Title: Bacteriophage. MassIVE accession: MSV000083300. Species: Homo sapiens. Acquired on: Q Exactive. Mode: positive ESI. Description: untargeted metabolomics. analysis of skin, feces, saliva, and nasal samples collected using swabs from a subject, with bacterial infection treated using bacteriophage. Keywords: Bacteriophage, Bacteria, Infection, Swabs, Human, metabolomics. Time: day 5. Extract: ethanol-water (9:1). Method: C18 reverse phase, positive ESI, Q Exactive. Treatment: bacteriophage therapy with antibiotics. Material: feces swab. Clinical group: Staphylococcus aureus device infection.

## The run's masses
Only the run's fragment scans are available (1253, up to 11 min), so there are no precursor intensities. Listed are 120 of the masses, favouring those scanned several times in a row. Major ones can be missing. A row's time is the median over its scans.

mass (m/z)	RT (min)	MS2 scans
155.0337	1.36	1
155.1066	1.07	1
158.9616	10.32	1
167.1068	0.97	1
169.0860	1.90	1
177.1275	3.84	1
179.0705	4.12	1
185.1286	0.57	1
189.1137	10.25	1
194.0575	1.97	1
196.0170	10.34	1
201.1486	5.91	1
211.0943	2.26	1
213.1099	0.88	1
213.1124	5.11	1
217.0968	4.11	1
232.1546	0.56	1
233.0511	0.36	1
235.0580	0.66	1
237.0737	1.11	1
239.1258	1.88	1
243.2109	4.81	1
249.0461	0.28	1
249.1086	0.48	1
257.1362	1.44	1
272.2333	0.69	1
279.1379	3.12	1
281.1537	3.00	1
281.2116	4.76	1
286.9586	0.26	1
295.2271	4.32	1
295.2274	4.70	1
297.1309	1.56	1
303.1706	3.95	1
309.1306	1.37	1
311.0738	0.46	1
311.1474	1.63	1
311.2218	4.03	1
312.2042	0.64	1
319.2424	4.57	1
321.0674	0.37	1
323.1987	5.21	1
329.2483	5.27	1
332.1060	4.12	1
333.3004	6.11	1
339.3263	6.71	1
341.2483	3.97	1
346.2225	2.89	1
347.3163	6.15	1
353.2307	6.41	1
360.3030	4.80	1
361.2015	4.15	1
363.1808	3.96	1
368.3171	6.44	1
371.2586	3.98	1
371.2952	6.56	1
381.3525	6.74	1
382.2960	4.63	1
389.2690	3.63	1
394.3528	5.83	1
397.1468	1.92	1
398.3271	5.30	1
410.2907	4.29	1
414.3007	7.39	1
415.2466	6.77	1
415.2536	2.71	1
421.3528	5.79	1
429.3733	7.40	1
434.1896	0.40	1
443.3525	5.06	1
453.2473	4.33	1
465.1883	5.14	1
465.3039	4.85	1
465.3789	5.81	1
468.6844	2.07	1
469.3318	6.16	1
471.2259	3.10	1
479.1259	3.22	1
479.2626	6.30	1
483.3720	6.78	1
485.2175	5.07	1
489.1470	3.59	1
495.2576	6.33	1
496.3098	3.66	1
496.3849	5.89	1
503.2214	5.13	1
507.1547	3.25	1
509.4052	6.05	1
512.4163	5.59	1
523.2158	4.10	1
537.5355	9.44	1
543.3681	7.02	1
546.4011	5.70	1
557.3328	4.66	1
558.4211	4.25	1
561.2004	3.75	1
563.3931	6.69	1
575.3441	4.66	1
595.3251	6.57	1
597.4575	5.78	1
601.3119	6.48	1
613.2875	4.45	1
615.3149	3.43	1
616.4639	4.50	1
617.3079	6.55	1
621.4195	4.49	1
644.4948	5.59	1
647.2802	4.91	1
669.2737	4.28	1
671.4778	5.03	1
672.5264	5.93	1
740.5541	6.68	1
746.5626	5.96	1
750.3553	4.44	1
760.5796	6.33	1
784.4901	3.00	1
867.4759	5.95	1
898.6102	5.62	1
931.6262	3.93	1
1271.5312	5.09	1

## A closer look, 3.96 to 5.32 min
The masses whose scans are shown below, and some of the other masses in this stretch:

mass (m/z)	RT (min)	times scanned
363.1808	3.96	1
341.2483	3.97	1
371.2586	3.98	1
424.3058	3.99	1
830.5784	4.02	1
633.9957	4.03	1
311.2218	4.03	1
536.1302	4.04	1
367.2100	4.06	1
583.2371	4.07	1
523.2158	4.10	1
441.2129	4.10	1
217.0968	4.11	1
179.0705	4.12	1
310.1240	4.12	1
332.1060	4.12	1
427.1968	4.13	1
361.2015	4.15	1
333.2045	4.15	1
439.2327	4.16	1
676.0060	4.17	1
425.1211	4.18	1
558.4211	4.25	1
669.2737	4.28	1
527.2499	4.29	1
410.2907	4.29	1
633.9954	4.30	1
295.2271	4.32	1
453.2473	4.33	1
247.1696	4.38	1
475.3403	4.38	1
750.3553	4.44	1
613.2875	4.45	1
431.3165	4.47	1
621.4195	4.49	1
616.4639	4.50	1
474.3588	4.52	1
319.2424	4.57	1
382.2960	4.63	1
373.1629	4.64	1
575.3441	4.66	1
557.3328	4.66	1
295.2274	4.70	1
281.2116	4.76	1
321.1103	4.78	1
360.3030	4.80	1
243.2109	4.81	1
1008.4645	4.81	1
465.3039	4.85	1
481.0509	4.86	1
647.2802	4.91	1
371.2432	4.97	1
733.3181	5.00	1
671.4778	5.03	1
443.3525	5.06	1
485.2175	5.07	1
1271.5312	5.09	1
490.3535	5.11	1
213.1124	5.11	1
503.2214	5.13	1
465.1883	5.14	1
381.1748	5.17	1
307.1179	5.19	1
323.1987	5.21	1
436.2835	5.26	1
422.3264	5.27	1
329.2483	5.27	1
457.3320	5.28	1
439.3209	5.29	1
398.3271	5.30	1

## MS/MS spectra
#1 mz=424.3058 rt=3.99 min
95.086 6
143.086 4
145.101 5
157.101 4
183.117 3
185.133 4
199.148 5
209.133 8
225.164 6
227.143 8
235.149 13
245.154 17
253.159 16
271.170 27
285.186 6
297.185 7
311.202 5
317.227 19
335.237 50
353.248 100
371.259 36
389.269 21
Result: [M+NH4]+ of C24H38O5; best candidate, uncertain: 7-Ketodeoxycholic acid, CC(CCC(=O)O)C1CCC2C3C(=O)CC4CC(O)CCC4(C)C3CC(O)C12C. (p = 0.66).
Peaks: 389.269 = C24H37O4+ | 371.259 = C24H35O3+ | 353.248 = C24H33O2+ | 335.237 = C24H31O+ | 311.202 = C21H27O2+ | 227.143 = C16H19O+ | 225.164 = C17H21+ | 209.133 = C16H17+ | 199.148 = C15H19+ | 185.133 = C14H17+ | 145.101 = C11H13+ | 95.086 = C7H11+
Structure candidates for C24H38O5 [M+NH4]+, most likely first: 66% 7-Ketodeoxycholic acid, CC(CCC(=O)O)C1CCC2C3C(=O)CC4CC(O)CCC4(C)C3CC(O)C12C | 34% other

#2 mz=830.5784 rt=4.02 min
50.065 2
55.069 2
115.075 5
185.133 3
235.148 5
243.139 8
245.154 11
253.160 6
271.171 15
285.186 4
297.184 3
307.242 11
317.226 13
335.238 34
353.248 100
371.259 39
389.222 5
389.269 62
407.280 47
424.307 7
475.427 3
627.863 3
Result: Comes out with scan 1, and the two masses fit one molecule, C24H38O5, as [M+NH4]+ there and [2M+NH4]+ here. Going by this scan only: [2M+NH4]+ of C24H38O5; best candidate, uncertain: 3-alpha-7-beta-12-keto, CC(CCC(=O)O)C1CCC2C3C(O)CC4CC(O)CCC4(C)C3CC(=O)C12C. (p = 0.65). Class: Steroids and steroid derivatives. This ion alone may not settle the call.
Peaks: 424.307 = C24H42NO5+ | 407.280 = C24H39O5+ | 389.269 = C24H37O4+ | 371.259 = C24H35O3+ | 353.248 = C24H33O2+ | 335.238 = C24H31O+ | 307.242 = C23H31+ | 285.186 = C19H25O2+ | 253.160 = C18H21O+ | 245.154 = C16H21O2+ | 243.139 = C16H19O2+ | 235.148 = C18H19+ | 115.075 = C6H11O2+

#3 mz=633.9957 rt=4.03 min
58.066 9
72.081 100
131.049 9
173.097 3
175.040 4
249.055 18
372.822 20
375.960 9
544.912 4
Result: Fragments with one fitting formula: 72.081 C4H10N+, 58.066 C3H8N+. Formula: undetermined. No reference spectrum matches.

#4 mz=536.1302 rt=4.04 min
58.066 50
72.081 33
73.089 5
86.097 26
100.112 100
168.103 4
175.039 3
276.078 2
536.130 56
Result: Fragments with one fitting formula: 100.112 C6H14N+, 86.097 C5H12N+, 72.081 C4H10N+, 58.066 C3H8N+. Formula candidates: C26H22N3O10+, score 0.16. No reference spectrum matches.

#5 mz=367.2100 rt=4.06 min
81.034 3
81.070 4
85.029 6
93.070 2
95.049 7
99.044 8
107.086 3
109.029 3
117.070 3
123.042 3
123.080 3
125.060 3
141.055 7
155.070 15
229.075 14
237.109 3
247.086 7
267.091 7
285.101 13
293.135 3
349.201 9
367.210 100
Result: Best ion formula, uncertain: C18H32NaO6+. This scan alone may not settle the call. (p = 0.75).
Peaks: 367.210 = C18H32NaO6+ (precursor) | 155.070 = C8H11O3+ | 141.055 = C7H9O3+ | 125.060 = C7H9O2+ | 123.080 = C8H11O+ | 123.042 = C5H8NaO2+ | 117.070 = C9H9+ | 109.029 = C6H5O2+ | 107.086 = C8H11+ | 99.044 = C5H7O2+ | 95.049 = C6H7O+ | 93.070 = C7H9+ | 85.029 = C4H5O2+ | 81.070 = C6H9+ | 81.034 = C5H5O+

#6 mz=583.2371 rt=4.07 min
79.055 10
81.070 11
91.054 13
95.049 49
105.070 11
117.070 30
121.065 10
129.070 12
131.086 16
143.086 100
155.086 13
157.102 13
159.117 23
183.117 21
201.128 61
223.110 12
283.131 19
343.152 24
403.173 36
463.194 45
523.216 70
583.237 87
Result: Best ion formula, uncertain: C26H40NaO13+. (p = 0.74).
Peaks: 583.237 = C26H40NaO13+ (precursor) | 523.216 = C24H36NaO11+ | 463.194 = C22H32NaO9+ | 403.173 = C20H28NaO7+ | 343.152 = C18H24NaO5+ | 283.131 = C16H20NaO3+ | 223.110 = C14H16NaO+ | 201.128 = C14H17O+ | 183.117 = C14H15+ | 159.117 = C12H15+ | 157.102 = C12H13+ | 155.086 = C12H11+ | 143.086 = C11H11+ | 131.086 = C10H11+ | 129.070 = C10H9+ | 121.065 = C8H9O+ | 117.070 = C9H9+ | 105.070 = C8H9+ | 95.049 = C6H7O+ | 91.054 = C7H7+ | 81.070 = C6H9+ | 79.055 = C6H7+

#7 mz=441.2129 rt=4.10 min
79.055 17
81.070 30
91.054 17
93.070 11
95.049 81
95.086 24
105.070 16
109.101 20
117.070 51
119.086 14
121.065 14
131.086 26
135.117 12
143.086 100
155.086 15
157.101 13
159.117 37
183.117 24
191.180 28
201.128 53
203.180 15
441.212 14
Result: C22H33O9+; most likely C22H32O9 as [M+H]+. No structure assigned. (p = 0.84).
Peaks: 441.212 = C22H33O9+ (precursor) | 203.180 = C15H23+ | 201.128 = C14H17O+ | 191.180 = C14H23+ | 183.117 = C14H15+ | 159.117 = C12H15+ | 157.101 = C12H13+ | 155.086 = C12H11+ | 143.086 = C11H11+ | 135.117 = C10H15+ | 131.086 = C10H11+ | 121.065 = C8H9O+ | 119.086 = C9H11+ | 117.070 = C9H9+ | 109.101 = C8H13+ | 105.070 = C8H9+ | 95.086 = C7H11+ | 95.049 = C6H7O+ | 93.070 = C7H9+ | 91.054 = C7H7+ | 81.070 = C6H9+ | 79.055 = C6H7+

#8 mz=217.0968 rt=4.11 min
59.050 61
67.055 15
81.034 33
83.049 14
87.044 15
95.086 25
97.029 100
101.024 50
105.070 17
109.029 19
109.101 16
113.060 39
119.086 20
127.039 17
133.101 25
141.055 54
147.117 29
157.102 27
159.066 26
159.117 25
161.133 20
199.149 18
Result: Fragments with one fitting formula: 159.066 C7H11O4+, 133.101 C10H13+, 119.086 C9H11+, 109.101 C8H13+, 109.029 C6H5O2+, 105.070 C8H9+, 97.029 C5H5O2+, 95.086 C7H11+, 87.044 C4H7O2+, 83.049 C5H7O+, 81.034 C5H5O+, 67.055 C5H7+, 59.050 C3H7O+. Formula: undetermined. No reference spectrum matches.

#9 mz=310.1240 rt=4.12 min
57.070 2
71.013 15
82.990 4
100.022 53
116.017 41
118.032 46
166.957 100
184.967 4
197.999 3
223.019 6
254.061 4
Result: Best ion formula, uncertain: C12H25NO4PS+. (p = 0.67).
Peaks: 254.061 = C8H17NO4PS+ | 223.019 = C7H12O4PS+ | 166.957 = C3H4O4PS+ | 118.032 = C4H8NOS+ | 116.017 = C4H6NOS+ | 100.022 = C4H6NS+ | 82.990 = H4O3P+
Structure candidates for C12H24NO4PS [M+H]+, most likely first: 13% CCCCOP(=O)(OCCCC)SC=CC(=O)NC (in silico) | 87% other

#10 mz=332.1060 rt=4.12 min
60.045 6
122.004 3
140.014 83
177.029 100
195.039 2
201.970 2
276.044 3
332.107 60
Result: Best ion formula, uncertain: C12H24NNaO4PS+. (p = 0.52).
Peaks: 332.107 = C12H24NNaO4PS+ (precursor) | 177.029 = C4H11NaO4P+ | 60.045 = C2H6NO+

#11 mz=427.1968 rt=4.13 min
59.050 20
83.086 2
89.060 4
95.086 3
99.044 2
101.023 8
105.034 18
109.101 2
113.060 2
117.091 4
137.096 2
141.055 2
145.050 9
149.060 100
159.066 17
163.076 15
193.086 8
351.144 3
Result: Formula candidates: C21H31O9+, score 0.89. If right, neutral C21H30O9, [M+H]+. If C21H31O9+: assigned ions: 193.086 C11H13O3+, 163.076 C10H11O2+, 159.066 C7H11O4+, 149.060 C9H9O2+, 145.050 C6H9O4+, 117.091 C6H13O2+, 105.034 C7H5O+, 101.023 C4H5O3+, 59.050 C3H7O+. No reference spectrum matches.

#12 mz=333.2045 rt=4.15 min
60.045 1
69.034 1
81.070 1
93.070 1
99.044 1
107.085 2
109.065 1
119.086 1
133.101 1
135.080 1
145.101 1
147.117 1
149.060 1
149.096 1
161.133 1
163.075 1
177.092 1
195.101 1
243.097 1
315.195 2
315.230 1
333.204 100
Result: Best ion formula, uncertain: C18H30NaO4+. (p = 0.52).
Peaks: 333.204 = C18H30NaO4+ (precursor) | 177.092 = C11H13O2+ | 163.075 = C10H11O2+ | 161.133 = C12H17+ | 149.096 = C10H13O+ | 149.060 = C9H9O2+ | 147.117 = C11H15+ | 145.101 = C11H13+ | 135.080 = C9H11O+ | 133.101 = C10H13+ | 119.086 = C9H11+ | 109.065 = C7H9O+ | 107.085 = C8H11+ | 99.044 = C5H7O2+ | 93.070 = C7H9+ | 81.070 = C6H9+ | 69.034 = C4H5O+

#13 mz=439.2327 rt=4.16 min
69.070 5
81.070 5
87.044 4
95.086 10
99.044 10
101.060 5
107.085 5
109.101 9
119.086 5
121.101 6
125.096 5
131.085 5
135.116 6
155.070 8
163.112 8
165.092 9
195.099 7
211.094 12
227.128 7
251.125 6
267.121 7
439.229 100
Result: Best ion formula, uncertain: C21H36NaO8+. This scan alone may not settle the call. (p = 0.67).
Peaks: 439.229 = C21H36NaO8+ (precursor) | 267.121 = C12H20NaO5+ | 227.128 = C12H19O4+ | 211.094 = C9H16NaO4+ | 195.099 = C9H16NaO3+ | 165.092 = C10H13O2+ | 163.112 = C11H15O+ | 155.070 = C8H11O3+ | 135.116 = C10H15+ | 131.085 = C10H11+ | 125.096 = C8H13O+ | 121.101 = C9H13+ | 119.086 = C9H11+ | 109.101 = C8H13+ | 107.085 = C8H11+ | 101.060 = C5H9O2+ | 99.044 = C5H7O2+ | 95.086 = C7H11+ | 87.044 = C4H7O2+ | 81.070 = C6H9+ | 69.070 = C5H9+

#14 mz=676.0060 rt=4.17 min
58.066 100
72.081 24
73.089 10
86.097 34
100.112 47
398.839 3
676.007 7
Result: Fragments with one fitting formula: 100.112 C6H14N+, 86.097 C5H12N+, 72.081 C4H10N+, 58.066 C3H8N+. Formula: undetermined. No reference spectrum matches.

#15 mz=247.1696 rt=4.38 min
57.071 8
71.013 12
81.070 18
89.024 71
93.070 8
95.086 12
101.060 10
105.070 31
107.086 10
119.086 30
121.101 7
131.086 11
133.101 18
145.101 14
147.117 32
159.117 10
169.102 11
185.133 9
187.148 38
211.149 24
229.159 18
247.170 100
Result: Ion formula C16H23O2+; adduct and structure open. (p = 1.00).
Peaks: 247.170 = C16H23O2+ (precursor) | 229.159 = C16H21O+ | 211.149 = C16H19+ | 187.148 = C14H19+ | 185.133 = C14H17+ | 169.102 = C13H13+ | 159.117 = C12H15+ | 147.117 = C11H15+ | 145.101 = C11H13+ | 133.101 = C10H13+ | 131.086 = C10H11+ | 121.101 = C9H13+ | 119.086 = C9H11+ | 107.086 = C8H11+ | 105.070 = C8H9+ | 101.060 = C5H9O2+ | 95.086 = C7H11+ | 93.070 = C7H9+ | 81.070 = C6H9+ | 71.013 = C3H3O2+ | 57.071 = C4H9+

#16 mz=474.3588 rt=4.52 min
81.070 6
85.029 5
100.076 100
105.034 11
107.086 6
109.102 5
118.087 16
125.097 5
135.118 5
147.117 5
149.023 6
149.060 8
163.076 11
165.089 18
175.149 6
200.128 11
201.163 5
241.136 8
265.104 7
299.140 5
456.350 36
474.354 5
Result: [M+H-H2O]+ of C29H49NO5; probably Val-UDCA, CC(C)C(NC(=O)CCC(C)C1CCC2C3C(O)CC4CC(O)CCC4(C)C3CCC12C)C(=O)O or a near isomer. (p = 0.75).
Peaks: 474.354 = C29H48NO4+ (precursor) | 200.128 = C10H18NO3+ | 175.149 = C13H19+ | 163.076 = C10H11O2+ | 149.060 = C9H9O2+ | 149.023 = C8H5O3+ | 147.117 = C11H15+ | 135.118 = C10H15+ | 125.097 = C8H13O+ | 118.087 = C5H12NO2+ | 109.102 = C8H13+ | 107.086 = C8H11+ | 105.034 = C7H5O+ | 100.076 = C5H10NO+ | 85.029 = C4H5O2+ | 81.070 = C6H9+

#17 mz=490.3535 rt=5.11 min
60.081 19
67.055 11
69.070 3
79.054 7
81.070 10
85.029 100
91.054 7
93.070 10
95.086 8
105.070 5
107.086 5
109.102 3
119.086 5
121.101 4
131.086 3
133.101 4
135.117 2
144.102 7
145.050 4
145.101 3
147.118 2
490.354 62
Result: Ion formula C29H48NO5+; adduct and structure open. (p = 1.00).
Peaks: 490.354 = C29H48NO5+ (precursor) | 145.050 = C6H9O4+ | 144.102 = C7H14NO2+ | 119.086 = C9H11+ | 107.086 = C8H11+ | 105.070 = C8H9+ | 95.086 = C7H11+ | 93.070 = C7H9+ | 91.054 = C7H7+ | 85.029 = C4H5O2+ | 81.070 = C6H9+ | 79.054 = C6H7+ | 67.055 = C5H7+ | 60.081 = C3H10N+

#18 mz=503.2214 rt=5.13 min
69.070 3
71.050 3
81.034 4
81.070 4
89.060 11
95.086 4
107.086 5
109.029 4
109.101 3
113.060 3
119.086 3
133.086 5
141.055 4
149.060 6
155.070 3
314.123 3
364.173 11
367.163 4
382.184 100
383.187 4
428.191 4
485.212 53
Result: Ion C20H36N2NaO11+; neutral C20H36N2O11, RDBE 4; structure open.
Peaks: 485.212 = C20H34N2NaO10+ | 382.184 = C17H29NNaO7+ | 364.173 = C17H27NNaO6+ | 149.060 = C9H9O2+ | 141.055 = C7H9O3+ | 133.086 = C6H13O3+ | 107.086 = C8H11+ | 89.060 = C4H9O2+ | 81.070 = C6H9+ | 81.034 = C5H5O+

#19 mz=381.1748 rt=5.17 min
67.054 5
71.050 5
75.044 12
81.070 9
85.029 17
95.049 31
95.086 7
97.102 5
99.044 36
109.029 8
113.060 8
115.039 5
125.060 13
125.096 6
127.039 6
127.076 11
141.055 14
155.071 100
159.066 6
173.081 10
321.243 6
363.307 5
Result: Ion formula C16H29O10+; adduct and structure open. (p = 0.98).
Peaks: 173.081 = C8H13O4+ | 159.066 = C7H11O4+ | 155.071 = C8H11O3+ | 141.055 = C7H9O3+ | 127.076 = C7H11O2+ | 127.039 = C6H7O3+ | 125.096 = C8H13O+ | 125.060 = C7H9O2+ | 115.039 = C5H7O3+ | 113.060 = C6H9O2+ | 109.029 = C6H5O2+ | 99.044 = C5H7O2+ | 97.102 = C7H13+ | 95.086 = C7H11+ | 95.049 = C6H7O+ | 85.029 = C4H5O2+ | 81.070 = C6H9+ | 75.044 = C3H7O2+ | 71.050 = C4H7O+ | 67.054 = C5H7+

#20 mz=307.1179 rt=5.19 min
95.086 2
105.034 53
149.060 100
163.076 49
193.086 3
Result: Best ion formula, uncertain: C16H19O6+. (p = 0.89).
Peaks: 163.076 = C10H11O2+ | 149.060 = C9H9O2+ | 105.034 = C7H5O+

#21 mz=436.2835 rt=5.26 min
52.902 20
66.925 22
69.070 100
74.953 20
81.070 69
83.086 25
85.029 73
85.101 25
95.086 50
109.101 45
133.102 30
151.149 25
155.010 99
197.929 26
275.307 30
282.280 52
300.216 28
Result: Likely the lipid CAR 16:1 (C23H43NO4, [M+K]+). This ion alone may not settle the call. (p = 0.74).
Peaks: 282.280 = C18H36NO+ | 155.010 = C5H8KO3+ | 151.149 = C11H19+ | 133.102 = C10H13+ | 109.101 = C8H13+ | 95.086 = C7H11+ | 85.101 = C6H13+ | 85.029 = C4H5O2+ | 83.086 = C6H11+ | 81.070 = C6H9+ | 69.070 = C5H9+

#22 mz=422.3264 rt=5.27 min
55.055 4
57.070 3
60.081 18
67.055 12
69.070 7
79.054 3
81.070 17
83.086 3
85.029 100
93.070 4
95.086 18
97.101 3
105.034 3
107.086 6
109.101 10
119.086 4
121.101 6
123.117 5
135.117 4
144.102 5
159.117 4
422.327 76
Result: Ion formula C25H44NO4+; adduct and structure open. (p = 1.00). Class: Fatty Acyls.
Peaks: 422.327 = C25H44NO4+ (precursor) | 159.117 = C12H15+ | 144.102 = C7H14NO2+ | 123.117 = C9H15+ | 121.101 = C9H13+ | 109.101 = C8H13+ | 107.086 = C8H11+ | 95.086 = C7H11+ | 93.070 = C7H9+ | 85.029 = C4H5O2+ | 81.070 = C6H9+ | 69.070 = C5H9+ | 67.055 = C5H7+ | 60.081 = C3H10N+

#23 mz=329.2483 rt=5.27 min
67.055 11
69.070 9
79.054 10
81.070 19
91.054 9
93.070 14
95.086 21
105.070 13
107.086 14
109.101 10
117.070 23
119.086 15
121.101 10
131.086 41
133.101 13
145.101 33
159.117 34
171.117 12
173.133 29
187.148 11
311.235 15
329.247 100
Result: Ion formula C22H33O2+; adduct and structure open. (p = 1.00).
Peaks: 329.247 = C22H33O2+ (precursor) | 187.148 = C14H19+ | 173.133 = C13H17+ | 171.117 = C13H15+ | 159.117 = C12H15+ | 145.101 = C11H13+ | 133.101 = C10H13+ | 131.086 = C10H11+ | 121.101 = C9H13+ | 119.086 = C9H11+ | 117.070 = C9H9+ | 109.101 = C8H13+ | 107.086 = C8H11+ | 105.070 = C8H9+ | 95.086 = C7H11+ | 93.070 = C7H9+ | 91.054 = C7H7+ | 81.070 = C6H9+ | 79.054 = C6H7+ | 69.070 = C5H9+ | 67.055 = C5H7+

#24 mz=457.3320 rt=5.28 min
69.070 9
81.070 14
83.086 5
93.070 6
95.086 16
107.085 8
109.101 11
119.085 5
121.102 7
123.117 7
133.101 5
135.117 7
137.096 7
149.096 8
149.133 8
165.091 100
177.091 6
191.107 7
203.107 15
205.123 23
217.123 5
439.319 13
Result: Ion formula C29H45O4+; adduct and structure open. (p = 1.00).
Peaks: 217.123 = C14H17O2+ | 205.123 = C13H17O2+ | 203.107 = C13H15O2+ | 191.107 = C12H15O2+ | 177.091 = C11H13O2+ | 165.091 = C10H13O2+ | 149.133 = C11H17+ | 149.096 = C10H13O+ | 137.096 = C9H13O+ | 135.117 = C10H15+ | 133.101 = C10H13+ | 123.117 = C9H15+ | 121.102 = C9H13+ | 119.085 = C9H11+ | 109.101 = C8H13+ | 107.085 = C8H11+ | 95.086 = C7H11+ | 93.070 = C7H9+ | 83.086 = C6H11+ | 81.070 = C6H9+ | 69.070 = C5H9+

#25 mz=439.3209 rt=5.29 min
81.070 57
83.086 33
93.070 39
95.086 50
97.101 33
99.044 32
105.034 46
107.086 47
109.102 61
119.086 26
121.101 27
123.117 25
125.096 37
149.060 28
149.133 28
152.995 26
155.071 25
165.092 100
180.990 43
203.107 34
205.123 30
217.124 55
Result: Best ion formula, uncertain: C29H43O3+. (p = 0.77). Class: Prenol lipids.
Peaks: 217.124 = C14H17O2+ | 205.123 = C13H17O2+ | 203.107 = C13H15O2+ | 165.092 = C10H13O2+ | 155.071 = C8H11O3+ | 149.133 = C11H17+ | 149.060 = C9H9O2+ | 125.096 = C8H13O+ | 123.117 = C9H15+ | 121.101 = C9H13+ | 119.086 = C9H11+ | 109.102 = C8H13+ | 107.086 = C8H11+ | 105.034 = C7H5O+ | 99.044 = C5H7O2+ | 97.101 = C7H13+ | 95.086 = C7H11+ | 93.070 = C7H9+ | 83.086 = C6H11+ | 81.070 = C6H9+

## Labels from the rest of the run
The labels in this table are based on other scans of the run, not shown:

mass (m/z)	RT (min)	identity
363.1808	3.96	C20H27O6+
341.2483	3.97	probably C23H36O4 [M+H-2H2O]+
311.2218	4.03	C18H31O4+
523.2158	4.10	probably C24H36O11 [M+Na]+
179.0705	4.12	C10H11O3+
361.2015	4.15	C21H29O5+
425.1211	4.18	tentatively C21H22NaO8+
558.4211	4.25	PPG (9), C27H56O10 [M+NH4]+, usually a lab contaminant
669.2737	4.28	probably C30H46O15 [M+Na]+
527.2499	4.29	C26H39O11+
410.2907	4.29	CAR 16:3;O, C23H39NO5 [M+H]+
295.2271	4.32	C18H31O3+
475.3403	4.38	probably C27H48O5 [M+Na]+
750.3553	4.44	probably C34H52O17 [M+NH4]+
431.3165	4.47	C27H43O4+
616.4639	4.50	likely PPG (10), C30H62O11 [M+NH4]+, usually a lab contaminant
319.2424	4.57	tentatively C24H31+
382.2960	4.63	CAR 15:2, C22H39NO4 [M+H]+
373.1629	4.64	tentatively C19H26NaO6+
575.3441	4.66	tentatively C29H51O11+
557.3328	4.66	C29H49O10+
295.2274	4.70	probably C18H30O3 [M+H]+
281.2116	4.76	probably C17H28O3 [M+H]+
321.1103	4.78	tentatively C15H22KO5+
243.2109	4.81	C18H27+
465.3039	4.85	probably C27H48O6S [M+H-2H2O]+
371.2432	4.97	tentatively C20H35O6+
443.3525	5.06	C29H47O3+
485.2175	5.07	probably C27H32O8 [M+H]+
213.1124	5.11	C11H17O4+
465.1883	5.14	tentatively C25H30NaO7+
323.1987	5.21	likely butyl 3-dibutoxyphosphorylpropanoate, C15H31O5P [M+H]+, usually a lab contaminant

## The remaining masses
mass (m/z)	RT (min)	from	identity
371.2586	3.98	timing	probably [M+H-2H2O]+ of the molecule that gives 424.3058 (tentatively 7-Ketodeoxycholic acid)
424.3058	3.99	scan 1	tentatively 7-Ketodeoxycholic acid, C24H38O5 [M+NH4]+
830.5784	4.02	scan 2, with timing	tentatively 3-alpha-7-beta-12-keto, C24H38O5 [2M+NH4]+, though it may just be [2M+NH4]+ of the molecule that gives 424.3058 (tentatively 7-Ketodeoxycholic acid)
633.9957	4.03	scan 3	unknown
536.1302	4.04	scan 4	unknown
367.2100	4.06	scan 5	tentatively C18H32NaO6+
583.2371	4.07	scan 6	tentatively C26H40NaO13+
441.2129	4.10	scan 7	probably C22H32O9 [M+H]+
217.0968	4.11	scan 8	unknown
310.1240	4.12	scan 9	tentatively C12H25NO4PS+
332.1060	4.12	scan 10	tentatively C12H24NNaO4PS+
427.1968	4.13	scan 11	unknown
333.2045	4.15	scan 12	tentatively C18H30NaO4+
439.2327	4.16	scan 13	tentatively C21H36NaO8+
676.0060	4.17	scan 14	unknown
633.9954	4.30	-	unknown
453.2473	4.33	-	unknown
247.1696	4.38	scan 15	C16H23O2+
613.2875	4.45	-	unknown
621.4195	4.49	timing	probably [M+Na]+ of the molecule that gives 616.4639 (likely PPG (10)), usually a lab contaminant
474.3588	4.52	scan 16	likely Val-UDCA or an isomer, C29H49NO5 [M+H-H2O]+
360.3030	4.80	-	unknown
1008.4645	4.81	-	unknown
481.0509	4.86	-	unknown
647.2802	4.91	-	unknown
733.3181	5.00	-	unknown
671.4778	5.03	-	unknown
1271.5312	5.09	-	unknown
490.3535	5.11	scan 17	C29H48NO5+
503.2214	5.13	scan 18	C20H36N2NaO11+
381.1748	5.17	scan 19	C16H29O10+
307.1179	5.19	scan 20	tentatively C16H19O6+
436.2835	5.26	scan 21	likely CAR 16:1, C23H43NO4 [M+K]+
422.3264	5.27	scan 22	C25H44NO4+
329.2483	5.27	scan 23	C22H33O2+
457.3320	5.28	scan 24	C29H45O4+
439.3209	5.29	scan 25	tentatively C29H43O3+
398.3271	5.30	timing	probably [M+H]+ of the molecule that gives 436.2835 (likely CAR 16:1)

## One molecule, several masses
- At 3.99 min, 2 masses probably come from one molecule, tentatively 7-Ketodeoxycholic acid (C24H38O5): 424.3058 [M+NH4]+ and 371.2586 [M+H-2H2O]+.
- At 4.50 min, 2 masses probably come from one molecule, likely PPG (10) (C30H62O11), usually a lab contaminant: 616.4639 [M+NH4]+ and 621.4195 [M+Na]+.
- At 5.26 min, 2 masses probably come from one molecule, likely CAR 16:1 (C23H43NO4): 436.2835 [M+K]+ and 398.3271 [M+H]+.